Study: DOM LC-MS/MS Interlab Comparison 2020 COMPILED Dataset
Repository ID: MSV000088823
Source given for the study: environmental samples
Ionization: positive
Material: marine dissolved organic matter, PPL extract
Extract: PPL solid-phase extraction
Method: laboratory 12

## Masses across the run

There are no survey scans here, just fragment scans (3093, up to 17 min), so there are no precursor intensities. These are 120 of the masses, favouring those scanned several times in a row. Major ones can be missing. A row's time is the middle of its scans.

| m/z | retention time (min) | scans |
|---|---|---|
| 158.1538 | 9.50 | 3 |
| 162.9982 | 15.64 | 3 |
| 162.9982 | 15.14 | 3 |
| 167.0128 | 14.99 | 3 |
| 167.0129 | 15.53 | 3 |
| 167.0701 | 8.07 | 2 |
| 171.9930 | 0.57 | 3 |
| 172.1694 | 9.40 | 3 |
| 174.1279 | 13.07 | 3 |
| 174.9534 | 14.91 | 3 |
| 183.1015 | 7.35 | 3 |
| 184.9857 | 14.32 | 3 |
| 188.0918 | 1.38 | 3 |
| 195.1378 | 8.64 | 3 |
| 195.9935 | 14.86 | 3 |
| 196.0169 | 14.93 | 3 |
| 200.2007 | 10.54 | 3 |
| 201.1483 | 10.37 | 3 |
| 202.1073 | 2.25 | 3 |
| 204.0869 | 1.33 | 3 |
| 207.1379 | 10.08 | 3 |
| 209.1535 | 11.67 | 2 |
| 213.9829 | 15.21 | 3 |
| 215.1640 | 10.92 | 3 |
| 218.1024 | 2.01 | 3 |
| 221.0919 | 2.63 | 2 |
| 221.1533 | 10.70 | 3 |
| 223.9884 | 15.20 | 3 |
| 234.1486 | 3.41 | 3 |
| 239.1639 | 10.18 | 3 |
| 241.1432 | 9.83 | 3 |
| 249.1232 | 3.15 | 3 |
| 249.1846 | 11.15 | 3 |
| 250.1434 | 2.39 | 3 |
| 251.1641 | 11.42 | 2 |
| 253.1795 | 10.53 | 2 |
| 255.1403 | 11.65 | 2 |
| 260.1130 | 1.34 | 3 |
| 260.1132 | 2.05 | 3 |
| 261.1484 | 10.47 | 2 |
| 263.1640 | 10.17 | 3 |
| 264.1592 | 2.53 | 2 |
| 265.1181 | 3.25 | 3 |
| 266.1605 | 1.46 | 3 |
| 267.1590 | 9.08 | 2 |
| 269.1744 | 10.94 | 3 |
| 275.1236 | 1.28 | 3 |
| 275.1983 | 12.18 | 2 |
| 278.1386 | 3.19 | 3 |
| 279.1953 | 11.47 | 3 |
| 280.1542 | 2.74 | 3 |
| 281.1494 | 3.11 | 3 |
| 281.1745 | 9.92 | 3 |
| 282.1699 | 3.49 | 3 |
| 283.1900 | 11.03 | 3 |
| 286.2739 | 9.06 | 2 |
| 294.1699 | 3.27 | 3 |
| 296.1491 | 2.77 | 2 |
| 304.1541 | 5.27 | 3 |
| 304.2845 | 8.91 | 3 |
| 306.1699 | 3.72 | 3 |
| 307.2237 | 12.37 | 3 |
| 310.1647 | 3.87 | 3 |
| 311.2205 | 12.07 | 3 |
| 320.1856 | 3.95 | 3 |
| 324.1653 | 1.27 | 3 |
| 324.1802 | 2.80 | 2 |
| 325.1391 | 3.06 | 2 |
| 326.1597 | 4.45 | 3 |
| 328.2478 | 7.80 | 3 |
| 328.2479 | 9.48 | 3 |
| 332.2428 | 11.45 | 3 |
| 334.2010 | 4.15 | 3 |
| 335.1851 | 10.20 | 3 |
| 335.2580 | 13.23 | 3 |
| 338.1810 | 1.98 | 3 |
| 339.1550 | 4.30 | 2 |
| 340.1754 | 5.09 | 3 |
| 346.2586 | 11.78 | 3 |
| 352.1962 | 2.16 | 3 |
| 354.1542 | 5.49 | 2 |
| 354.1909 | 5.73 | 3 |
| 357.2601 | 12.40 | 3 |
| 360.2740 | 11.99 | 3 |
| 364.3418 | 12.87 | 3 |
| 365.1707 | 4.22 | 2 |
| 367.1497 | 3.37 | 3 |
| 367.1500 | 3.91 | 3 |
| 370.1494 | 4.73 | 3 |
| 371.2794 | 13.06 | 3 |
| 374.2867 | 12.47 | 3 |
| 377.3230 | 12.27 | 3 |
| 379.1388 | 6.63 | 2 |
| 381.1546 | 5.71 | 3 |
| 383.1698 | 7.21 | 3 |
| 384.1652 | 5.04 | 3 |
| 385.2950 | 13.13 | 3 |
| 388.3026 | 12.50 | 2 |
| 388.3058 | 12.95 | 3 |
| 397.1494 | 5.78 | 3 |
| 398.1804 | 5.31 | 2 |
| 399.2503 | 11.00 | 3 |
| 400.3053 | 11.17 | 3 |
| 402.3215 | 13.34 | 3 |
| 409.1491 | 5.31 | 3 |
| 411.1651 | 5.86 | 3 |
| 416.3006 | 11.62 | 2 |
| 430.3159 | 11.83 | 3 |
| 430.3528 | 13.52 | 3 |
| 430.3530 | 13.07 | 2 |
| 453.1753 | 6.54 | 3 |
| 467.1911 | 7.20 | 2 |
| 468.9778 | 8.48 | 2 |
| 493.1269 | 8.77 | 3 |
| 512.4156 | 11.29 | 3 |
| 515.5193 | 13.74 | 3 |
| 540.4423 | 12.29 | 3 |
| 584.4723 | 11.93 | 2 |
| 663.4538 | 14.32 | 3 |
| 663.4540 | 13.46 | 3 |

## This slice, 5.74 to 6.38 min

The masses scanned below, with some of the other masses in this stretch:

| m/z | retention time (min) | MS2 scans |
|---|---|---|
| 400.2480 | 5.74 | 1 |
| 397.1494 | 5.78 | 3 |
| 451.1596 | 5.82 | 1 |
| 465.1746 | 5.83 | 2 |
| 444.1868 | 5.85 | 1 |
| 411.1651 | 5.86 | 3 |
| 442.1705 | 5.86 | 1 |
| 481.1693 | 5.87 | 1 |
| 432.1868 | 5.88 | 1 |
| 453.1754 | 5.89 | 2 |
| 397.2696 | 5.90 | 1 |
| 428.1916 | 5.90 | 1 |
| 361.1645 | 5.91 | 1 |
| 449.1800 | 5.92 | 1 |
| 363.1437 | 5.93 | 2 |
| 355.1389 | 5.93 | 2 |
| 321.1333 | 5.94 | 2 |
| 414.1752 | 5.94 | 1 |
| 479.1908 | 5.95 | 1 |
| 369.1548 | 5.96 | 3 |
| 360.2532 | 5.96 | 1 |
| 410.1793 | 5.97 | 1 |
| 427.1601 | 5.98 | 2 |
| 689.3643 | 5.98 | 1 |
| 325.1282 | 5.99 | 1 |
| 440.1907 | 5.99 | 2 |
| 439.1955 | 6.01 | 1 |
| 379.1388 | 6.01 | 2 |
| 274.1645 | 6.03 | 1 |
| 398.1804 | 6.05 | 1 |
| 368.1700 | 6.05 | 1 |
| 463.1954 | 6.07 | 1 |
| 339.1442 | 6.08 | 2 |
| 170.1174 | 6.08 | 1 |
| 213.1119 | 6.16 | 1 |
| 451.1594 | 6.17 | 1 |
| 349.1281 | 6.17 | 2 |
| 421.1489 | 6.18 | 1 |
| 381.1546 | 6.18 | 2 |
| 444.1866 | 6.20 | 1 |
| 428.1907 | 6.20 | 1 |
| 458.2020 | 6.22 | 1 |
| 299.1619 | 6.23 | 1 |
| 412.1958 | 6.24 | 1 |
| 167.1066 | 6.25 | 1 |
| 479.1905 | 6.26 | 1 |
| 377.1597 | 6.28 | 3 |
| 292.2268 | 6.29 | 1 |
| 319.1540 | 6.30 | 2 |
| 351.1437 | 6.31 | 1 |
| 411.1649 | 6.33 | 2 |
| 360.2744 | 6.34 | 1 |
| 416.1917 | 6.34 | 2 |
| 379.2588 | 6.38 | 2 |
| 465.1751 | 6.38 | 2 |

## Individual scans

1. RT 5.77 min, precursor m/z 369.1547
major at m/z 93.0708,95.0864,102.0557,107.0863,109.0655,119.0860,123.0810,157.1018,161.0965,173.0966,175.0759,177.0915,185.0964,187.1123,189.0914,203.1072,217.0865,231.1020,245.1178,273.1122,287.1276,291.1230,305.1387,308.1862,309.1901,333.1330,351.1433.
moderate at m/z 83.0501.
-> Likely formula C18H24O8 ([M+H]+, ion C18H25O8+). A better scan would help confirm this.
Annotated peaks:
83.0501 C5H7O+
93.0708 C7H9+
95.0864 C7H11+
107.0863 C8H11+
109.0655 C7H9O+
119.0860 C9H11+
157.1018 C12H13+
161.0965 C11H13O+
173.0966 C12H13O+
175.0759 C11H11O2+
177.0915 C11H13O2+
185.0964 C13H13O+
187.1123 C13H15O+
189.0914 C12H13O2+
203.1072 C13H15O2+
217.0865 C13H13O3+
231.1020 C14H15O3+
245.1178 C15H17O3+
291.1230 C16H19O5+
305.1387 C17H21O5+

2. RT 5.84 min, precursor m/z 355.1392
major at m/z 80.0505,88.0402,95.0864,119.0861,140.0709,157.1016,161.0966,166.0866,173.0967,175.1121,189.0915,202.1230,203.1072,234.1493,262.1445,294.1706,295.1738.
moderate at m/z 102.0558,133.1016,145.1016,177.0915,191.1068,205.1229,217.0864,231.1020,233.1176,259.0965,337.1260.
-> Likely formula C17H22O8 ([M+H]+, ion C17H23O8+).
Annotated peaks:
95.0864 C7H11+
119.0861 C9H11+
157.1016 C12H13+
161.0966 C11H13O+
173.0967 C12H13O+
175.1121 C12H15O+
177.0915 C11H13O2+
189.0915 C12H13O2+
191.1068 C12H15O2+
203.1072 C13H15O2+
205.1229 C13H17O2+
217.0864 C13H13O3+
231.1020 C14H15O3+
233.1176 C14H17O3+

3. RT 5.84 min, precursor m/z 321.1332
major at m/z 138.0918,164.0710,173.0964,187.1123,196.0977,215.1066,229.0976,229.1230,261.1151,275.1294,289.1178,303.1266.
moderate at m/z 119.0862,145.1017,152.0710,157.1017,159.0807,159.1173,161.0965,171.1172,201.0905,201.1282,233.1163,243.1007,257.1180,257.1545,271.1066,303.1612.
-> Ion formula C17H21O6+; adduct and structure open. May be an in-source fragment.

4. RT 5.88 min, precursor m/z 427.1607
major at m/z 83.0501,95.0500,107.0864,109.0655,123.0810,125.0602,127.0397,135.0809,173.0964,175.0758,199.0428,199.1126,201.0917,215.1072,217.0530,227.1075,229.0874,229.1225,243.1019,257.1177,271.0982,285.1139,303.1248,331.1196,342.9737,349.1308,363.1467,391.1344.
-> Likely formula C20H26O10 ([M+H]+, ion C20H27O10+).
Annotated peaks:
83.0501 C5H7O+
95.0500 C6H7O+
107.0864 C8H11+
109.0655 C7H9O+
125.0602 C7H9O2+
127.0397 C6H7O3+
173.0964 C12H13O+
175.0758 C11H11O2+
199.1126 C14H15O+
201.0917 C13H13O2+
215.1072 C14H15O2+
227.1075 C15H15O2+
229.0874 C14H13O3+
229.1225 C15H17O2+
243.1019 C15H15O3+
257.1177 C16H17O3+
285.1139 C17H17O4+
303.1248 C17H19O5+
331.1196 C18H19O6+
349.1308 C18H21O7+
363.1467 C19H23O7+

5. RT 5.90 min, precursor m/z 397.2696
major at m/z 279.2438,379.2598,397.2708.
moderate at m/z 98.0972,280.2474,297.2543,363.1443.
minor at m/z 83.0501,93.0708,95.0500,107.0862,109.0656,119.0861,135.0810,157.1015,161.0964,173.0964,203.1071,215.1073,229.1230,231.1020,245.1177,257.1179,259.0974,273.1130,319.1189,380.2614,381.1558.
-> Ion formula probably C21H37N2O5+.
Annotated peaks:
83.0501 C5H7O+
93.0708 C7H9+
95.0500 C6H7O+
98.0972 C6H12N+
107.0862 C8H11+
109.0656 C7H9O+
119.0861 C9H11+
157.1015 C12H13+
161.0964 C11H13O+
173.0964 C12H13O+
203.1071 C13H15O2+
215.1073 C14H15O2+
279.2438 C17H31N2O+
297.2543 C17H33N2O2+
379.2598 C21H35N2O4+
397.2708 precursor

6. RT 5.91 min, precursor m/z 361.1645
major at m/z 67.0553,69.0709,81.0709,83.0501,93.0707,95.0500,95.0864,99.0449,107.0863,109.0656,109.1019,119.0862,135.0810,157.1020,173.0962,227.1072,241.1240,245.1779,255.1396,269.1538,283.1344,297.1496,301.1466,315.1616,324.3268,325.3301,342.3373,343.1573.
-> Likely formula C20H24O6 ([M+H]+, ion C20H25O6+).
Annotated peaks:
67.0553 C5H7+
69.0709 C5H9+
81.0709 C6H9+
83.0501 C5H7O+
93.0707 C7H9+
95.0500 C6H7O+
95.0864 C7H11+
99.0449 C5H7O2+
107.0863 C8H11+
109.0656 C7H9O+
109.1019 C8H13+
119.0862 C9H11+
157.1020 C12H13+
173.0962 C12H13O+
227.1072 C15H15O2+
241.1240 C16H17O2+
255.1396 C17H19O2+
269.1538 C18H21O2+
283.1344 C18H19O3+
297.1496 C19H21O3+
315.1616 C19H23O4+
Ranked candidates for C20H24O6 [M+H]+:
Triptolide, CC(C)C12OC1C1OC13C1(C)CCC4=C(COC4=O)C1CC1OC13C2O 6%
CC(C)C12OC1C13OC1CC1C4=C(CCC1(C)C31OC1C2O)C(=O)OC4 5%
none of these 89%

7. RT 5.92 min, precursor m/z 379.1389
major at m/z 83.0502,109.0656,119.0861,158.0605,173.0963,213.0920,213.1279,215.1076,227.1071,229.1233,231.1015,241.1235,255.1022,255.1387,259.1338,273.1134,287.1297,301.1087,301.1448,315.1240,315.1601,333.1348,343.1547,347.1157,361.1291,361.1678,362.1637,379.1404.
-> Ion formula probably C19H23O8+.
Annotated peaks:
83.0502 C5H7O+
109.0656 C7H9O+
119.0861 C9H11+
173.0963 C12H13O+
213.0920 C14H13O2+
213.1279 C15H17O+
215.1076 C14H15O2+
227.1071 C15H15O2+
229.1233 C15H17O2+
241.1235 C16H17O2+
255.1022 C16H15O3+
255.1387 C17H19O2+
259.1338 C16H19O3+
273.1134 C16H17O4+
287.1297 C17H19O4+
301.1087 C17H17O5+
301.1448 C18H21O4+
315.1240 C18H19O5+
333.1348 C18H21O6+
361.1291 C19H21O7+
379.1404 precursor

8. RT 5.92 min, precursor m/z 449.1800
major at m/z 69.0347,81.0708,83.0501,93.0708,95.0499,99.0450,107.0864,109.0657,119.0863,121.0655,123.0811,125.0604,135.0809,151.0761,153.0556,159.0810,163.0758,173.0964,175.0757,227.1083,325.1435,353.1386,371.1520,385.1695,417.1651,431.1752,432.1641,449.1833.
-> Likely formula C23H28O9 ([M+H]+, ion C23H29O9+).
Annotated peaks:
69.0347 C4H5O+
81.0708 C6H9+
83.0501 C5H7O+
93.0708 C7H9+
95.0499 C6H7O+
99.0450 C5H7O2+
107.0864 C8H11+
109.0657 C7H9O+
119.0863 C9H11+
121.0655 C8H9O+
125.0604 C7H9O2+
151.0761 C9H11O2+
153.0556 C8H9O3+
159.0810 C11H11O+
163.0758 C10H11O2+
173.0964 C12H13O+
175.0757 C11H11O2+
227.1083 C15H15O2+
353.1386 C21H21O5+
371.1520 C21H23O6+
449.1833 precursor

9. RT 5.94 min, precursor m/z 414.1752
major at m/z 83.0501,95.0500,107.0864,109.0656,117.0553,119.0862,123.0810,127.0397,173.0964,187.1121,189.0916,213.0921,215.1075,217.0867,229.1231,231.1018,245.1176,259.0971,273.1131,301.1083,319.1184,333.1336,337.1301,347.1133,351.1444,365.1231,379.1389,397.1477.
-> Ion formula probably C19H28NO9+.
Annotated peaks:
83.0501 C5H7O+
95.0500 C6H7O+
107.0864 C8H11+
109.0656 C7H9O+
117.0553 C5H9O3+
119.0862 C9H11+
127.0397 C6H7O3+
173.0964 C12H13O+
187.1121 C13H15O+
189.0916 C12H13O2+
213.0921 C14H13O2+
215.1075 C14H15O2+
217.0867 C13H13O3+
229.1231 C15H17O2+
231.1018 C14H15O3+
245.1176 C15H17O3+
273.1131 C16H17O4+
301.1083 C17H17O5+
319.1184 C17H19O6+
333.1336 C18H21O6+
337.1301 C17H21O7+
347.1133 C18H19O7+
351.1444 C18H23O7+
Ranked candidates for C19H24O9 [M+NH4]+:
Hirsutolide, CC(=O)OCC1=C2C(=CC3(C)CCC(O)(O3)C(C)(O)CC2OC(C)=O)OC1=O 20%
none of these 80%

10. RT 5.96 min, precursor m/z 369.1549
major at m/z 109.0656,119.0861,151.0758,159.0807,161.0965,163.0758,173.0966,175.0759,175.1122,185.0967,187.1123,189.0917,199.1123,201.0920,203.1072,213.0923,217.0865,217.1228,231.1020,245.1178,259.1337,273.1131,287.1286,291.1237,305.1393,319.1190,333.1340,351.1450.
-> Likely formula C18H24O8 ([M+H]+, ion C18H25O8+).
Annotated peaks:
109.0656 C7H9O+
119.0861 C9H11+
151.0758 C9H11O2+
159.0807 C11H11O+
161.0965 C11H13O+
163.0758 C10H11O2+
173.0966 C12H13O+
175.0759 C11H11O2+
175.1122 C12H15O+
185.0967 C13H13O+
187.1123 C13H15O+
189.0917 C12H13O2+
199.1123 C14H15O+
201.0920 C13H13O2+
203.1072 C13H15O2+
217.0865 C13H13O3+
217.1228 C14H17O2+
231.1020 C14H15O3+
245.1178 C15H17O3+
259.1337 C16H19O3+
273.1131 C16H17O4+
287.1286 C17H19O4+
291.1237 C16H19O5+
305.1393 C17H21O5+
319.1190 C17H19O6+
333.1340 C18H21O6+
351.1450 C18H23O7+

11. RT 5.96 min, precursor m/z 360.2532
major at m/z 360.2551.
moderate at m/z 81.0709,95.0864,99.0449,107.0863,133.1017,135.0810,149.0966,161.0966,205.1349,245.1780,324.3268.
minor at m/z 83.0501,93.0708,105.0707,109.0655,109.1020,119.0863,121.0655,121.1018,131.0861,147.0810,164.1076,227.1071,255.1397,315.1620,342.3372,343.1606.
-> Ion formula probably C22H34NO3+.
Annotated peaks:
81.0709 C6H9+
83.0501 C5H7O+
93.0708 C7H9+
95.0864 C7H11+
99.0449 C5H7O2+
105.0707 C8H9+
107.0863 C8H11+
109.0655 C7H9O+
109.1020 C8H13+
119.0863 C9H11+
121.0655 C8H9O+
131.0861 C10H11+
147.0810 C10H11O+
149.0966 C10H13O+
161.0966 C11H13O+
164.1076 C10H14NO+
245.1780 C16H23NO+•
360.2551 precursor

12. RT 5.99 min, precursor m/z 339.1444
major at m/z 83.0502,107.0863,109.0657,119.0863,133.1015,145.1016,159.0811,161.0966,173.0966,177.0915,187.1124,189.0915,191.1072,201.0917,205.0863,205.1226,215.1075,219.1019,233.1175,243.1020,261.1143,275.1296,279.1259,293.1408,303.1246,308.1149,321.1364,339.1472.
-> Ion formula C17H23O7+; adduct and structure open.
Annotated peaks:
83.0502 C5H7O+
107.0863 C8H11+
109.0657 C7H9O+
119.0863 C9H11+
159.0811 C11H11O+
161.0966 C11H13O+
173.0966 C12H13O+
177.0915 C11H13O2+
187.1124 C13H15O+
189.0915 C12H13O2+
191.1072 C12H15O2+
201.0917 C13H13O2+
205.0863 C12H13O3+
205.1226 C13H17O2+
215.1075 C14H15O2+
219.1019 C13H15O3+
233.1175 C14H17O3+
243.1020 C15H15O3+
261.1143 C15H17O4+
275.1296 C16H19O4+
293.1408 C16H21O5+
303.1246 C17H19O5+
339.1472 precursor

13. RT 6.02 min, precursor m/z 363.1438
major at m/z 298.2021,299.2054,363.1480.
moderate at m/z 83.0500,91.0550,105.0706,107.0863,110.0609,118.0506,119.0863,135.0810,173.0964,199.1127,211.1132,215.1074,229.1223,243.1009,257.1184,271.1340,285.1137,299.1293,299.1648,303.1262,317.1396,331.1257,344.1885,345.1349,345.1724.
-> Likely formula C19H22O7 ([M+H]+, ion C19H23O7+).
Annotated peaks:
83.0500 C5H7O+
91.0550 C7H7+
105.0706 C8H9+
107.0863 C8H11+
119.0863 C9H11+
173.0964 C12H13O+
199.1127 C14H15O+
211.1132 C15H15O+
215.1074 C14H15O2+
257.1184 C16H17O3+
271.1340 C17H19O3+
285.1137 C17H17O4+
299.1293 C18H19O4+
317.1396 C18H21O5+
345.1349 C19H21O6+
363.1480 precursor
Ranked candidates for C19H22O7 [M+H]+:
Nagilactone C, CC(C)c1oc(=O)cc2c1C(O)C1OC(=O)C3(C)C(O)C4OC4C2(C)C13 14%
none of these 86%

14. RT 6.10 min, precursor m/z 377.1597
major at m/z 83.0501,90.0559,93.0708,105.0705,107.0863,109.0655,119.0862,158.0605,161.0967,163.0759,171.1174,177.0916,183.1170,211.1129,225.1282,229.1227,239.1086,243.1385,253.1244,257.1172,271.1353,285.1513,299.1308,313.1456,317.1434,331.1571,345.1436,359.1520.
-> Mass differences fit H2O to 359.1520, CH2O2 to 331.1571, CH2O2 + H2O to 313.1456. By mass alone: 171.1174 C13H15+, 119.0862 C9H11+, 109.0655 C7H9O+, 107.0863 C8H11+, 105.0705 C8H9+, 93.0708 C7H9+, 90.0559 C3H8NO2+, 83.0501 C5H7O+. Tentative formulas, best first: C17H27N2NaO4P+ 0.17. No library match.

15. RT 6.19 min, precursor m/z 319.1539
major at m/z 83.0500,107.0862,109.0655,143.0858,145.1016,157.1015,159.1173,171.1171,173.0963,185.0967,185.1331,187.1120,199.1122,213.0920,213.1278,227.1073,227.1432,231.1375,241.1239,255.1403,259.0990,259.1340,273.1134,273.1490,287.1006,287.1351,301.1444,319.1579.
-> Ion formula C18H23O5+; adduct and structure open.
Annotated peaks:
83.0500 C5H7O+
107.0862 C8H11+
109.0655 C7H9O+
143.0858 C11H11+
157.1015 C12H13+
159.1173 C12H15+
171.1171 C13H15+
173.0963 C12H13O+
185.0967 C13H13O+
185.1331 C14H17+
187.1120 C13H15O+
199.1122 C14H15O+
213.0920 C14H13O2+
213.1278 C15H17O+
227.1073 C15H15O2+
227.1432 C16H19O+
241.1239 C16H17O2+
259.1340 C16H19O3+
273.1134 C16H17O4+
273.1490 C17H21O3+
301.1444 C18H21O4+
319.1579 precursor

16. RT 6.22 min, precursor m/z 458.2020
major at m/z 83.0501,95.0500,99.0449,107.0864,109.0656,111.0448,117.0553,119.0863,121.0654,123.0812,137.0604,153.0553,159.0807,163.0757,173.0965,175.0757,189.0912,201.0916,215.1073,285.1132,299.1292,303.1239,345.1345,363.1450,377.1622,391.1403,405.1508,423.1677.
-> Likely formula C21H28O10 ([M+NH4]+, ion C21H32NO10+).
Annotated peaks:
83.0501 C5H7O+
95.0500 C6H7O+
99.0449 C5H7O2+
107.0864 C8H11+
109.0656 C7H9O+
111.0448 C6H7O2+
117.0553 C5H9O3+
119.0863 C9H11+
121.0654 C8H9O+
137.0604 C8H9O2+
153.0553 C8H9O3+
159.0807 C11H11O+
163.0757 C10H11O2+
173.0965 C12H13O+
175.0757 C11H11O2+
189.0912 C12H13O2+
201.0916 C13H13O2+
215.1073 C14H15O2+
299.1292 C18H19O4+
345.1345 C19H21O6+
363.1450 C19H23O7+
377.1622 C20H25O7+
391.1403 C20H23O8+
423.1677 C21H27O9+

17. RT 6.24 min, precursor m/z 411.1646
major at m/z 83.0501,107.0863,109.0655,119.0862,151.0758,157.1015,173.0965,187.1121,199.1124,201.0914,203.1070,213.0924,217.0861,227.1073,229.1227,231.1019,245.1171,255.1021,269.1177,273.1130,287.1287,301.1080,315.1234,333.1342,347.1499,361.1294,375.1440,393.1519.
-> Ion formula C20H27O9+; adduct and structure open.
Annotated peaks:
83.0501 C5H7O+
107.0863 C8H11+
109.0655 C7H9O+
119.0862 C9H11+
151.0758 C9H11O2+
157.1015 C12H13+
173.0965 C12H13O+
187.1121 C13H15O+
199.1124 C14H15O+
201.0914 C13H13O2+
203.1070 C13H15O2+
213.0924 C14H13O2+
217.0861 C13H13O3+
227.1073 C15H15O2+
229.1227 C15H17O2+
231.1019 C14H15O3+
269.1177 C17H17O3+
273.1130 C16H17O4+
287.1287 C17H19O4+
301.1080 C17H17O5+
315.1234 C18H19O5+
333.1342 C18H21O6+
347.1499 C19H23O6+
361.1294 C19H21O7+

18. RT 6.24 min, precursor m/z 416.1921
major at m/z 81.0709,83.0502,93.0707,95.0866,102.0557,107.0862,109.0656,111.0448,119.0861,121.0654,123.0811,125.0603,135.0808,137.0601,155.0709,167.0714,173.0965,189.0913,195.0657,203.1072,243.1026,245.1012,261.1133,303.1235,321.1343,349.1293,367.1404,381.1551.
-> Ion formula probably C19H30NO9+.
Annotated peaks:
81.0709 C6H9+
83.0502 C5H7O+
93.0707 C7H9+
95.0866 C7H11+
107.0862 C8H11+
109.0656 C7H9O+
111.0448 C6H7O2+
119.0861 C9H11+
121.0654 C8H9O+
125.0603 C7H9O2+
137.0601 C8H9O2+
155.0709 C8H11O3+
167.0714 C9H11O3+
173.0965 C12H13O+
189.0913 C12H13O2+
195.0657 C10H11O4+
203.1072 C13H15O2+
303.1235 C17H19O5+
321.1343 C17H21O6+
349.1293 C18H21O7+
367.1404 C18H23O8+
381.1551 C19H25O8+

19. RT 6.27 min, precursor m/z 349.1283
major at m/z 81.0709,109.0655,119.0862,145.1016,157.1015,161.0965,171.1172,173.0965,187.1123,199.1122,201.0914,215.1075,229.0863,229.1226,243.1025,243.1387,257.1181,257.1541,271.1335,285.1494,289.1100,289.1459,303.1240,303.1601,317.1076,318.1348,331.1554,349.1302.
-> Ion formula probably C18H21O7+.
Annotated peaks:
81.0709 C6H9+
109.0655 C7H9O+
119.0862 C9H11+
157.1015 C12H13+
161.0965 C11H13O+
171.1172 C13H15+
173.0965 C12H13O+
187.1123 C13H15O+
199.1122 C14H15O+
201.0914 C13H13O2+
215.1075 C14H15O2+
229.0863 C14H13O3+
229.1226 C15H17O2+
243.1025 C15H15O3+
243.1387 C16H19O2+
257.1181 C16H17O3+
271.1335 C17H19O3+
303.1240 C17H19O5+
349.1302 precursor

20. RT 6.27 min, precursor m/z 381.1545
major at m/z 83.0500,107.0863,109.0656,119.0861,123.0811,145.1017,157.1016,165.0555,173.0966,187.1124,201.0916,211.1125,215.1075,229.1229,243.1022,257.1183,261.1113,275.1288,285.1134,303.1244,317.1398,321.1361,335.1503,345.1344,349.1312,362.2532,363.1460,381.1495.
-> Ion formula C19H25O8+; adduct and structure open.
Annotated peaks:
83.0500 C5H7O+
107.0863 C8H11+
109.0656 C7H9O+
119.0861 C9H11+
157.1016 C12H13+
165.0555 C9H9O3+
173.0966 C12H13O+
187.1124 C13H15O+
201.0916 C13H13O2+
211.1125 C15H15O+
215.1075 C14H15O2+
229.1229 C15H17O2+
243.1022 C15H15O3+
257.1183 C16H17O3+
275.1288 C16H19O4+
285.1134 C17H17O4+
303.1244 C17H19O5+
317.1398 C18H21O5+
321.1361 C17H21O6+
335.1503 C18H23O6+
345.1344 C19H21O6+
349.1312 C18H21O7+
363.1460 C19H23O7+

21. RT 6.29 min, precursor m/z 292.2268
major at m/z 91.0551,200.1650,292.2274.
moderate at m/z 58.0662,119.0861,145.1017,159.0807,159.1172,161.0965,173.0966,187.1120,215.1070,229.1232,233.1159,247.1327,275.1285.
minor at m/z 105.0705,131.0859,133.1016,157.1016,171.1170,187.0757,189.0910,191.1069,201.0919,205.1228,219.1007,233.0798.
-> Ion formula C18H30NO2+; adduct and structure open.
Annotated peaks:
58.0662 C3H8N+
91.0551 C7H7+
105.0705 C8H9+
119.0861 C9H11+
131.0859 C10H11+
157.1016 C12H13+
159.0807 C11H11O+
159.1172 C12H15+
161.0965 C11H13O+
191.1069 C12H15O2+
200.1650 C11H22NO2+
205.1228 C13H17O2+
292.2274 precursor

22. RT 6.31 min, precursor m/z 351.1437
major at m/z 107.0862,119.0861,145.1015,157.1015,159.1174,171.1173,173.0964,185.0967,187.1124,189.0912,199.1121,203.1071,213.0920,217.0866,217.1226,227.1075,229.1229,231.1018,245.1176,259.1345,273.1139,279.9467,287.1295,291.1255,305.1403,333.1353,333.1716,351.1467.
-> Likely formula C18H22O7 ([M+H]+, ion C18H23O7+).
Annotated peaks:
107.0862 C8H11+
119.0861 C9H11+
157.1015 C12H13+
159.1174 C12H15+
171.1173 C13H15+
173.0964 C12H13O+
185.0967 C13H13O+
187.1124 C13H15O+
189.0912 C12H13O2+
199.1121 C14H15O+
203.1071 C13H15O2+
213.0920 C14H13O2+
217.0866 C13H13O3+
217.1226 C14H17O2+
227.1075 C15H15O2+
229.1229 C15H17O2+
231.1018 C14H15O3+
245.1176 C15H17O3+
259.1345 C16H19O3+
273.1139 C16H17O4+
287.1295 C17H19O4+
305.1403 C17H21O5+
333.1353 C18H21O6+
351.1467 precursor
Ranked candidates for C18H22O7 [M+H]+:
CC1C(=O)OC2CC34C5CC(C(C)(C)C)C3C(=O)OC4(C(=O)O5)C21O 8%
CC(C)C1OC(=O)C2=C1C(O)C1OC(=O)C3(C)C(O)C4OC4C2(C)C13 5%
none of these 87%

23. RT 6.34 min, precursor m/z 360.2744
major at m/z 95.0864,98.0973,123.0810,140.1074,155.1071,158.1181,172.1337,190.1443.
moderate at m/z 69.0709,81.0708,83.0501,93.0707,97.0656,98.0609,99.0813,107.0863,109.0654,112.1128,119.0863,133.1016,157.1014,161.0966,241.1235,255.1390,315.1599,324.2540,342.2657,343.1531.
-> Likely formula C19H37NO5 ([M+H]+, ion C19H38NO5+).
Annotated peaks:
69.0709 C5H9+
81.0708 C6H9+
83.0501 C5H7O+
93.0707 C7H9+
95.0864 C7H11+
97.0656 C6H9O+
98.0609 C5H8NO+
98.0973 C6H12N+
99.0813 C6H11O+
107.0863 C8H11+
109.0654 C7H9O+
112.1128 C7H14N+
119.0863 C9H11+
140.1074 C8H14NO+
155.1071 C9H15O2+
157.1014 C12H13+
158.1181 C8H16NO2+
161.0966 C11H13O+
172.1337 C9H18NO2+
190.1443 C9H20NO3+
324.2540 C19H34NO3+
342.2657 C19H36NO4+

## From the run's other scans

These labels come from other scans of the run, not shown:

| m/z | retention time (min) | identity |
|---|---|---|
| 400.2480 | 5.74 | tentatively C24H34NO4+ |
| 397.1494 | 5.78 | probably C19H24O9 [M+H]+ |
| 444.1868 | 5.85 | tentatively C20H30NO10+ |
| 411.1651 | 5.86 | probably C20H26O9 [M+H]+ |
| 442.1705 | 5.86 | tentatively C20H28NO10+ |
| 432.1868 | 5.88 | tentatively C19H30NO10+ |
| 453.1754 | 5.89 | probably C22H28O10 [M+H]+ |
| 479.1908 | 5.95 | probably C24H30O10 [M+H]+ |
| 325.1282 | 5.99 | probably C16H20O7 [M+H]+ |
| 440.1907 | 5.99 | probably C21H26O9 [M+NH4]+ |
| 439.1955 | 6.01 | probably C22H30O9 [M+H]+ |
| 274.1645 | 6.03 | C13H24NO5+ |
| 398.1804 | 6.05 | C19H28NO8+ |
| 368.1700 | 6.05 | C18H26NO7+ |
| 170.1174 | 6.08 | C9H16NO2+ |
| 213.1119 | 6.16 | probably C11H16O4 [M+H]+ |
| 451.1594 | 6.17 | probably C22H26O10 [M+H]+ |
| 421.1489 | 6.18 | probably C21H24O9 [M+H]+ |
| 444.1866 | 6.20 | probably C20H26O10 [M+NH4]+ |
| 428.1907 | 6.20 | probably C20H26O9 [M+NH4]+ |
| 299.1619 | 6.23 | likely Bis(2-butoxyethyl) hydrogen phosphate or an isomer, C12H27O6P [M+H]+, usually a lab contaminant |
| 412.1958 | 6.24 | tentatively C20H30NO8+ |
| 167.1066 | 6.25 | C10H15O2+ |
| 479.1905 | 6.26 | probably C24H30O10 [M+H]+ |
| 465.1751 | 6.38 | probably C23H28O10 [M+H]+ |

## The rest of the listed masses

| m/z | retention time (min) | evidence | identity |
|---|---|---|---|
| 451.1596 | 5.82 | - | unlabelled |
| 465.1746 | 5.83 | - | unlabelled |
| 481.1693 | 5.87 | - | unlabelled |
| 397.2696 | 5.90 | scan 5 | tentatively C21H37N2O5+ |
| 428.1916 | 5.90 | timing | probably [M+NH4]+ of the molecule that gives 411.1651 (C20H26O9) |
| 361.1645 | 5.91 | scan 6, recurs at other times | probably C20H24O6 [M+H]+ (perhaps background, or a peak's tail) |
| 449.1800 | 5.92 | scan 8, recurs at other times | probably C23H28O9 [M+H]+ (perhaps background, or a peak's tail) |
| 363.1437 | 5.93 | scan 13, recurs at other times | probably C19H22O7 [M+H]+ (perhaps background, or a peak's tail) |
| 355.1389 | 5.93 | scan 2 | probably C17H22O8 [M+H]+ |
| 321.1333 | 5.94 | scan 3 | probably C17H21O6+ |
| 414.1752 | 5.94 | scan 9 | tentatively C19H28NO9+ |
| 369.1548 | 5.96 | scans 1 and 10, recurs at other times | probably C18H24O8 [M+H]+ (perhaps background, or a peak's tail) |
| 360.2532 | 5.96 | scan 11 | tentatively C22H34NO3+ |
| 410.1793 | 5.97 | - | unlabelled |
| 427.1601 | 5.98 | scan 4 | probably C20H26O10 [M+H]+ |
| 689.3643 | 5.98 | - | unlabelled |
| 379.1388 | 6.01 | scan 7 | tentatively C19H23O8+ |
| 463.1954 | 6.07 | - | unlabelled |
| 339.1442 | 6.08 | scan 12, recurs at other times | C17H23O7+ (perhaps background, or a peak's tail) |
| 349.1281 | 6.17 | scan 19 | tentatively C18H21O7+ |
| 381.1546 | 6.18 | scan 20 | C19H25O8+ |
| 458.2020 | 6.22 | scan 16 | probably C21H28O10 [M+NH4]+ |
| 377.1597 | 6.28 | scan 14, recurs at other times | unlabelled (perhaps background, or a peak's tail) |
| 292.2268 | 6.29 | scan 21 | C18H30NO2+ |
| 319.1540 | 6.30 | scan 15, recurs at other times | C18H23O5+ (perhaps background, or a peak's tail) |
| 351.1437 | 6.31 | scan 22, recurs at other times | probably C18H22O7 [M+H]+ (perhaps background, or a peak's tail) |
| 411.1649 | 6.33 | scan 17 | C20H27O9+ |
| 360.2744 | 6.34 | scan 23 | probably C19H37NO5 [M+H]+ |
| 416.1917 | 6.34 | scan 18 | tentatively C19H30NO9+ |
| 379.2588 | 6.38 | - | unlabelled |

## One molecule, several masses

- At 5.86 min, 2 masses probably come from one molecule, C20H26O9: 411.1651 [M+H]+ and 428.1916 [M+NH4]+.